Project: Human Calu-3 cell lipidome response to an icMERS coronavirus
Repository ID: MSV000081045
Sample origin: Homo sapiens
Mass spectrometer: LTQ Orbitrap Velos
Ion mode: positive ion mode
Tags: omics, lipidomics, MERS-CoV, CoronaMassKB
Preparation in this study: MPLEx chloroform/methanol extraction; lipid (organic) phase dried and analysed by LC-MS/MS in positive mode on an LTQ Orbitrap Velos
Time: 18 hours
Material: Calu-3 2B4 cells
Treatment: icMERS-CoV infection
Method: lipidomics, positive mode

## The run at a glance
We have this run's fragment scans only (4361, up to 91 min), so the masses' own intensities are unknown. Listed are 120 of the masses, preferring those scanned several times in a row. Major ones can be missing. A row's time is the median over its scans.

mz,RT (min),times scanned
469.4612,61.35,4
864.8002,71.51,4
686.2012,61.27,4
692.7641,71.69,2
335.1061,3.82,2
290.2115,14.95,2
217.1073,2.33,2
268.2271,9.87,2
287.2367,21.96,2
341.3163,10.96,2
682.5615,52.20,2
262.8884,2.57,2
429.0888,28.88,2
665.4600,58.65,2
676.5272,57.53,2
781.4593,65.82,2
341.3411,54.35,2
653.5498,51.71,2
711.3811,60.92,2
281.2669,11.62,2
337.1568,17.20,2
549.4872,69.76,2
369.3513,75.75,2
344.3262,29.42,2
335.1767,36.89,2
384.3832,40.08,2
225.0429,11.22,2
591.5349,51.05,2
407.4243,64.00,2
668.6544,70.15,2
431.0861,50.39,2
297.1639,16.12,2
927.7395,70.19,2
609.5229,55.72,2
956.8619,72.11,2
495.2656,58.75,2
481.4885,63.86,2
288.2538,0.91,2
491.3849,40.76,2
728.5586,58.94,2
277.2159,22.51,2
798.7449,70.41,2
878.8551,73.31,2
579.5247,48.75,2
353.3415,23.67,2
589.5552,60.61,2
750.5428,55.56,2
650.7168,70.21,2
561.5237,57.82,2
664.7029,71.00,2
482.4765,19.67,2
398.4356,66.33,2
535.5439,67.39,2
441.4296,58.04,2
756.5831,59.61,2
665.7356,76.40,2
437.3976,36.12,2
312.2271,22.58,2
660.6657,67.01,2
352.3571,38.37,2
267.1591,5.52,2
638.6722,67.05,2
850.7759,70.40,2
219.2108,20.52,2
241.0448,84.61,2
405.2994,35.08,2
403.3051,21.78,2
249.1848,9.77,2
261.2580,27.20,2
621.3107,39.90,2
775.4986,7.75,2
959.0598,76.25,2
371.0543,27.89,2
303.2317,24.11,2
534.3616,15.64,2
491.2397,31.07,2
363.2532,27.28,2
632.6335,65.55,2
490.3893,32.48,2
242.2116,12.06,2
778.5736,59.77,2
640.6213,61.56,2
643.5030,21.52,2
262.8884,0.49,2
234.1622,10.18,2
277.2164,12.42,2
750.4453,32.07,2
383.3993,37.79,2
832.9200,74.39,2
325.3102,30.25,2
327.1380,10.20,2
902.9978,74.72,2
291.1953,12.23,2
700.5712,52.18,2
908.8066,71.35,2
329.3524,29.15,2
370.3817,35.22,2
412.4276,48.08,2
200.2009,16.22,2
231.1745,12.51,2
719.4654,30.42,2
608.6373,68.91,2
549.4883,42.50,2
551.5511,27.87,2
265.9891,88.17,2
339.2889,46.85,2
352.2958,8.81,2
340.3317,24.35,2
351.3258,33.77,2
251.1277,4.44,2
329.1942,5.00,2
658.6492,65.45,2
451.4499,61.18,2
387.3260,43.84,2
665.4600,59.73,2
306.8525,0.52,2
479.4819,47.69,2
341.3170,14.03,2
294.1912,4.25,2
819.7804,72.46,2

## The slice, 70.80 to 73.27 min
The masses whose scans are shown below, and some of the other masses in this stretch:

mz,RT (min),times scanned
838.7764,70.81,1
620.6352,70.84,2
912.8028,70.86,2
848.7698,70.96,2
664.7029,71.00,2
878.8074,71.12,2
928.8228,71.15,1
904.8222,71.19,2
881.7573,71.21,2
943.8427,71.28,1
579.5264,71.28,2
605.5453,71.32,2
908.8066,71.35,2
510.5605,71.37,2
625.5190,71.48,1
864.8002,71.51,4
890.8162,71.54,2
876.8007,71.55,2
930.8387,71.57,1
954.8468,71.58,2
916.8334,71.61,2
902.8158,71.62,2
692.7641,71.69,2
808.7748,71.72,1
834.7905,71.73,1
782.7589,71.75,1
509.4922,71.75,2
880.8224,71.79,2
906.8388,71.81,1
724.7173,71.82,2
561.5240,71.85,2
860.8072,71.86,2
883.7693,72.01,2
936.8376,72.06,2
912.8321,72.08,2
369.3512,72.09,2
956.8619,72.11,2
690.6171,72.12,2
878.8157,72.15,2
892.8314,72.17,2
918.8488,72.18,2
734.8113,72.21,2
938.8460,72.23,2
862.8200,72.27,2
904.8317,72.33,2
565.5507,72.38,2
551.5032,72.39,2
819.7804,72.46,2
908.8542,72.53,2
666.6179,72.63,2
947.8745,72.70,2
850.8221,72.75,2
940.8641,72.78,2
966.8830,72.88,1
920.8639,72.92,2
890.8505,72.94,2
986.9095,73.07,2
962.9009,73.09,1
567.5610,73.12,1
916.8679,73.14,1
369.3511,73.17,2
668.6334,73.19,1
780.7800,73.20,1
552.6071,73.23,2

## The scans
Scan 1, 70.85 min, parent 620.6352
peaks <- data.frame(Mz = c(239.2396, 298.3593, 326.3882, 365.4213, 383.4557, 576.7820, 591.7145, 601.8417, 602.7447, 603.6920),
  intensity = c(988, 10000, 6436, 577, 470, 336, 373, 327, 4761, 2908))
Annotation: Composition C41H82NO2+; not identified further. This scan alone may not settle the call.

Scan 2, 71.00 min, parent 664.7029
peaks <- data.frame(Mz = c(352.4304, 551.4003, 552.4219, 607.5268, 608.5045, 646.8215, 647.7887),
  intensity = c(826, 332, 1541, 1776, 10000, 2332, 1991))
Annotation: Reads as inorganic or metal-containing ion.

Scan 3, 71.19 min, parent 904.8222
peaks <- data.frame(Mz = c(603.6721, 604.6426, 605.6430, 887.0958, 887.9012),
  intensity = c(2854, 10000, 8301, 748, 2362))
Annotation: Composition C57H108NO6+; not identified further. What was isolated is the M+2 isotope of that ion.

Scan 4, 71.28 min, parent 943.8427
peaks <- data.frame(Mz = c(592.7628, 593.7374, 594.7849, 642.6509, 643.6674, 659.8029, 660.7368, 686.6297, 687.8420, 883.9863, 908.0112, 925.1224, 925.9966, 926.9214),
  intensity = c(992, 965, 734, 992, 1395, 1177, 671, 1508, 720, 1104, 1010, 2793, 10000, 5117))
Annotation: Best ion formula, uncertain: C59H111N2O6+. Another ion of the same compound would help confirm this. Much of the strong signal is not assigned to this ion.

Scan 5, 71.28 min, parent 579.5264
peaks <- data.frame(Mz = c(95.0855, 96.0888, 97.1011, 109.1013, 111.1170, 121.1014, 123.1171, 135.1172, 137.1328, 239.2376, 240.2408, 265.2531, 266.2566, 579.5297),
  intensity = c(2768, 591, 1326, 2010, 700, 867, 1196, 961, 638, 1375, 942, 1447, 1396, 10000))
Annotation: Fragments with one fitting formula: 137.1328 C10H17+, 135.1172 C10H15+, 123.1171 C9H15+, 121.1014 C9H13+, 111.1170 C8H15+, 109.1013 C8H13+, 97.1011 C7H13+, 95.0855 C7H11+. No confident formula. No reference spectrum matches.

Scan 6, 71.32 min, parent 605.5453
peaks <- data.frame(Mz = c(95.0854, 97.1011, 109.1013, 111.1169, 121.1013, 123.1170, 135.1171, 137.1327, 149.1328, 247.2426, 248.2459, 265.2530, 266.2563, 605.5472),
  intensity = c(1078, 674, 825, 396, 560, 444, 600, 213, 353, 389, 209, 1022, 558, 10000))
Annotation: Fragments with one fitting formula: 149.1328 C11H17+, 137.1327 C10H17+, 135.1171 C10H15+, 123.1170 C9H15+, 121.1013 C9H13+, 111.1169 C8H15+, 109.1013 C8H13+, 97.1011 C7H13+, 95.0854 C7H11+. No confident formula. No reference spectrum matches.

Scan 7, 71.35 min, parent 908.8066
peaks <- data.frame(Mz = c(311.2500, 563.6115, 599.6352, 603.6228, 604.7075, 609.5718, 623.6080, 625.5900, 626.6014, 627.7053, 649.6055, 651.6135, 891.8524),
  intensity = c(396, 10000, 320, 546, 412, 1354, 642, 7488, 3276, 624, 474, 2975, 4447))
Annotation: Best ion formula, uncertain: C59H106NO5+.
Peak assignments: 563.6115 C39H79O+; 625.5900 C43H77O2+; 626.6014 C43H78O2+•

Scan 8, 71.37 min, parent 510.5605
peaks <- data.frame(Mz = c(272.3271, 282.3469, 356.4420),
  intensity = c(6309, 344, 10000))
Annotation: Composition C34H72NO+; not identified further. This scan alone may not settle the call. Much of the strong signal is not assigned to this ion.

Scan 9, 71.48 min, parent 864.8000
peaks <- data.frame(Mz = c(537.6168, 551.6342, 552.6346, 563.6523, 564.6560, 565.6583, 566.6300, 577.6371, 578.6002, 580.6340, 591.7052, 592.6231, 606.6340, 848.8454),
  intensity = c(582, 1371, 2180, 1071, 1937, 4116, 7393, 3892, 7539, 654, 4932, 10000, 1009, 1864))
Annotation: Best ion formula, uncertain: C54H106NO6+.

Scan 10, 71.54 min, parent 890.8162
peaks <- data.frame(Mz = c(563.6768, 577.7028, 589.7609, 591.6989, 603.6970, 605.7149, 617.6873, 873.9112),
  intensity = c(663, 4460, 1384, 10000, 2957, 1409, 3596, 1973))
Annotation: Best ion formula, uncertain: C56H108NO6+.

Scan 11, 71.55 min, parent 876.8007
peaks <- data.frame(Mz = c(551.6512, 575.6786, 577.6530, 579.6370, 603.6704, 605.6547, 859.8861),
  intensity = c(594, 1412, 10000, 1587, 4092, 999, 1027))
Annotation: Composition C55H106NO6+; not identified further. Class: Glycerolipids. This scan alone may not settle the call.

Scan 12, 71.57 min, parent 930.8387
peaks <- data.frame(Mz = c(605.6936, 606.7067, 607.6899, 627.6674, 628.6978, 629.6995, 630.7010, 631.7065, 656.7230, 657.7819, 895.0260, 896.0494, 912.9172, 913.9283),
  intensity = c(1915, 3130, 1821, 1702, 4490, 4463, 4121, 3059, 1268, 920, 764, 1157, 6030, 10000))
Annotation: Composition C59H110NO6+; not identified further. What was isolated is the M+2 isotope of that ion.

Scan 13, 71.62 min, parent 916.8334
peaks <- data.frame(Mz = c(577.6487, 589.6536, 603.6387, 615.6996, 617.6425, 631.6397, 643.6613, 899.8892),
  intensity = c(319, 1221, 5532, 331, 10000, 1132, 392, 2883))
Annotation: Best ion formula, uncertain: C58H110NO6+. This scan alone may not settle the call.

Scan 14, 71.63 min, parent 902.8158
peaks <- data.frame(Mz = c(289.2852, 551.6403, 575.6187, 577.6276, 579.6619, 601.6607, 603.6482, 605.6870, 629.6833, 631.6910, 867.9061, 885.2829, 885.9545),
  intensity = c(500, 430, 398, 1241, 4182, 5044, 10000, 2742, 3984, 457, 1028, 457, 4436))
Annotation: Composition C57H108NO6+; not identified further.

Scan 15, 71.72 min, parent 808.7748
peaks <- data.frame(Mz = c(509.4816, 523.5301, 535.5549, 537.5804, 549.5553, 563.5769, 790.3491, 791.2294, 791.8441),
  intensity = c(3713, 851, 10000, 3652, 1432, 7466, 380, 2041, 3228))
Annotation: Best ion formula, uncertain: C51H102NO5+.

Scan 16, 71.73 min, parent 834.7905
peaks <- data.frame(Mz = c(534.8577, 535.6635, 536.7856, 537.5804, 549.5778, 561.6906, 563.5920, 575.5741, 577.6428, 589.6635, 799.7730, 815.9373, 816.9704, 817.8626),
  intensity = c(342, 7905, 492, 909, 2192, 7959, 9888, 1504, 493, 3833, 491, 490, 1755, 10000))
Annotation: Best ion formula, uncertain: C53H104NO5+.

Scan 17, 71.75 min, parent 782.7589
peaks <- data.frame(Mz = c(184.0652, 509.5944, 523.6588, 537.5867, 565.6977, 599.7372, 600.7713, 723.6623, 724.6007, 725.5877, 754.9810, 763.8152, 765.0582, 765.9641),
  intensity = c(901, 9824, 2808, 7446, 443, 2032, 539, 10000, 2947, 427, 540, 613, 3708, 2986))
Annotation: Best ion formula, uncertain: C49H100NO5+.

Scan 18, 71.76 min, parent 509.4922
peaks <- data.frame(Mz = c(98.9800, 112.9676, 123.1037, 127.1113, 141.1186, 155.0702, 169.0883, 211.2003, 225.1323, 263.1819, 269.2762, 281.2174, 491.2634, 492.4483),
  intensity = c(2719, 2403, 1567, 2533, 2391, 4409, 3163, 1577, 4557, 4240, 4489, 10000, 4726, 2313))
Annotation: Best ion formula, uncertain: C33H65O3+. This scan alone may not settle the call. Much of the strong signal is not assigned to this ion.

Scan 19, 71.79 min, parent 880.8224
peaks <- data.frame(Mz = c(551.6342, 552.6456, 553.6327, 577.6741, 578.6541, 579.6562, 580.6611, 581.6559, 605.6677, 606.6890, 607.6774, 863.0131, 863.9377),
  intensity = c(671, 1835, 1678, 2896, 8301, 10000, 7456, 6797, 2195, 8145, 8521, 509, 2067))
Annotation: Best ion formula, uncertain: C55H108NO6+. What was isolated is the M+2 isotope of that ion.

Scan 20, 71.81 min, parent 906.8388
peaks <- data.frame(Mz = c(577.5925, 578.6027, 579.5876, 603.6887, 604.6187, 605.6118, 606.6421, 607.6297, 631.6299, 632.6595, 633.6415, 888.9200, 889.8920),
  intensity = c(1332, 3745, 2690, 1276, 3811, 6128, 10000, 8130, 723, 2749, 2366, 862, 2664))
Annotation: Best ion formula, uncertain: C57H110NO6+. What was isolated is the M+2 isotope of that ion.

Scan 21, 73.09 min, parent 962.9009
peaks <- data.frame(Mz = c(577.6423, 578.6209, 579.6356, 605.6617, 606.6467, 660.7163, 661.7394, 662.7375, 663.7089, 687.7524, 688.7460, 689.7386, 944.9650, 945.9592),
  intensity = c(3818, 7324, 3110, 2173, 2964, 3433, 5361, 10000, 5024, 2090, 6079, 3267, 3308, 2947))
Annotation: Best ion formula, uncertain: C61H118NO6+. What was isolated is the M+2 isotope of that ion.

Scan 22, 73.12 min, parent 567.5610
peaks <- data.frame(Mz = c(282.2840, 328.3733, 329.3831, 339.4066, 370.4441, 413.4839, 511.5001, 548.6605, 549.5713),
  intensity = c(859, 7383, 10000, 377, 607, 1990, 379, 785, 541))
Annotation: Best ion formula, uncertain: C39H71N2+. This scan alone may not settle the call.

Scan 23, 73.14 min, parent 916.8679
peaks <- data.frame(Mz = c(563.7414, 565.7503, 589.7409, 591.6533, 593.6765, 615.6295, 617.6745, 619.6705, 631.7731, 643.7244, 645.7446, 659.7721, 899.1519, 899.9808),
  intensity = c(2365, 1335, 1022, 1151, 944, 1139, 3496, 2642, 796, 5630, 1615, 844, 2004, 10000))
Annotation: Best ion formula, uncertain: C59H114NO5+. This scan alone may not settle the call.

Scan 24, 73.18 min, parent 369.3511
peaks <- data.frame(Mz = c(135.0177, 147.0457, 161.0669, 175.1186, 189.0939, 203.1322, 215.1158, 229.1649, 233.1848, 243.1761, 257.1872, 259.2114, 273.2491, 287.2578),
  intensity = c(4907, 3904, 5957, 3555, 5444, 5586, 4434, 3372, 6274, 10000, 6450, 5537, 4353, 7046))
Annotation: Composition C27H45+; not identified further. This scan alone may not settle the call. Much of the strong signal is not assigned to this ion.

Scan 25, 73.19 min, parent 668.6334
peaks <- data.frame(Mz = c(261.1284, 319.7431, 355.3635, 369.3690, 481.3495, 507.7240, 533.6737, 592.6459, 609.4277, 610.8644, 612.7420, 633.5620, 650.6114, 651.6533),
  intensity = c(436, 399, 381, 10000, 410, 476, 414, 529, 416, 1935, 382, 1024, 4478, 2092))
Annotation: Composition C45H82NO2+; not identified further. This scan alone may not settle the call. Much of the strong signal is not assigned to this ion.

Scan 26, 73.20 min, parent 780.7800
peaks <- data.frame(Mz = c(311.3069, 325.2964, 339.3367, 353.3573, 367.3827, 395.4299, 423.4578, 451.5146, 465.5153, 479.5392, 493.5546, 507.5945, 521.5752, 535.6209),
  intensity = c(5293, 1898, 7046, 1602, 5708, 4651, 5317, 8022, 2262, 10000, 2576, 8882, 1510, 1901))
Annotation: Best ion formula, uncertain: C50H102NO4+. This scan alone may not settle the call.

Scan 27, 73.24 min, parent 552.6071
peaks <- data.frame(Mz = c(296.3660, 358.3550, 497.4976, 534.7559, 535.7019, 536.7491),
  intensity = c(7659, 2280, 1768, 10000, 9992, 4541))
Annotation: Reads as inorganic or metal-containing ion.

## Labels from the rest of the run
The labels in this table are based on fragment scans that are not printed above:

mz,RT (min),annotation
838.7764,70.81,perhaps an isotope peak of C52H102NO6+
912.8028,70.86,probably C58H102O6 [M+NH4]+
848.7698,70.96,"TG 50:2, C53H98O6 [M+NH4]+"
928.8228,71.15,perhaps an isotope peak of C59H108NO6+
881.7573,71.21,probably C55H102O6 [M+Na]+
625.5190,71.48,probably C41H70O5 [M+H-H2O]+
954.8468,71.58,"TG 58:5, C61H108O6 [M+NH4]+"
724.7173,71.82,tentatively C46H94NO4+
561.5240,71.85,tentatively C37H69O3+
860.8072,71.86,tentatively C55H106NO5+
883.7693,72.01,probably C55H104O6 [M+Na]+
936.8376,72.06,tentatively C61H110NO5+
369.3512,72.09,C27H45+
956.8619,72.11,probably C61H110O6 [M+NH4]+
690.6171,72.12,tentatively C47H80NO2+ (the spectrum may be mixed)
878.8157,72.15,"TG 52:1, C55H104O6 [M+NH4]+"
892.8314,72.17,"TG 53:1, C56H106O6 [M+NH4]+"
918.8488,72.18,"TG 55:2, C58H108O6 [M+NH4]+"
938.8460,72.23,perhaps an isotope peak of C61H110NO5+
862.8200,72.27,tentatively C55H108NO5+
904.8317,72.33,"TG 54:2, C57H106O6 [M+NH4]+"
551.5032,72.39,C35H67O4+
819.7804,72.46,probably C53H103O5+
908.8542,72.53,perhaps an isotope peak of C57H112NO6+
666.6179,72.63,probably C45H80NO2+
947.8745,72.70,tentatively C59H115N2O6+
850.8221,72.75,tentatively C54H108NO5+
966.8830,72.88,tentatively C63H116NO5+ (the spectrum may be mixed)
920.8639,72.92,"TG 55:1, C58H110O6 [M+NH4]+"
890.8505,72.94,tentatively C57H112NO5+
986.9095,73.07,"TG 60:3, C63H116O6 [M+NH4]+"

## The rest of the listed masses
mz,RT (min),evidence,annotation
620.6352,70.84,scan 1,probably C41H82NO2+
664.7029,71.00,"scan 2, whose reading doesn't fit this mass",unknown
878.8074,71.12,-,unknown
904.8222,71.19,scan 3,perhaps an isotope peak of C57H108NO6+
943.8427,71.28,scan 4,tentatively C59H111N2O6+ (the spectrum may be mixed)
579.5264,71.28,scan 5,unknown
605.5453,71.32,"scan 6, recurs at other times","unknown (perhaps background, or a peak's tail)"
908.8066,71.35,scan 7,tentatively C59H106NO5+
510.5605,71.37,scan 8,probably C34H72NO+ (the spectrum may be mixed)
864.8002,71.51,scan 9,tentatively C54H106NO6+
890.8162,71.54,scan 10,tentatively C56H108NO6+
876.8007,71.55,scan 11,probably C55H106NO6+
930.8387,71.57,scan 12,perhaps an isotope peak of C59H110NO6+
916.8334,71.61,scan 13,tentatively C58H110NO6+
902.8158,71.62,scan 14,probably C57H108NO6+
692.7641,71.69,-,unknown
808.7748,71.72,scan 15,tentatively C51H102NO5+
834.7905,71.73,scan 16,tentatively C53H104NO5+
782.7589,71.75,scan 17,tentatively C49H100NO5+
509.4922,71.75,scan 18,tentatively C33H65O3+ (the spectrum may be mixed)
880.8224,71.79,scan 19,perhaps an isotope peak of C55H108NO6+
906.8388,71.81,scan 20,perhaps an isotope peak of C57H110NO6+
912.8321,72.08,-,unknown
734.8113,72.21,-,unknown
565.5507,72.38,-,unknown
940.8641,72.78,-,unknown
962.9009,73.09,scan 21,perhaps an isotope peak of C61H118NO6+
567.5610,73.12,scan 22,tentatively C39H71N2+
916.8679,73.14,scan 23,tentatively C59H114NO5+
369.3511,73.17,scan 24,probably C27H45+ (the spectrum may be mixed)
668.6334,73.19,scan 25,probably C45H82NO2+ (the spectrum may be mixed)
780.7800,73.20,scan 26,tentatively C50H102NO4+
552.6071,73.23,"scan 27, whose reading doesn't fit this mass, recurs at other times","unknown (perhaps background, or a peak's tail)"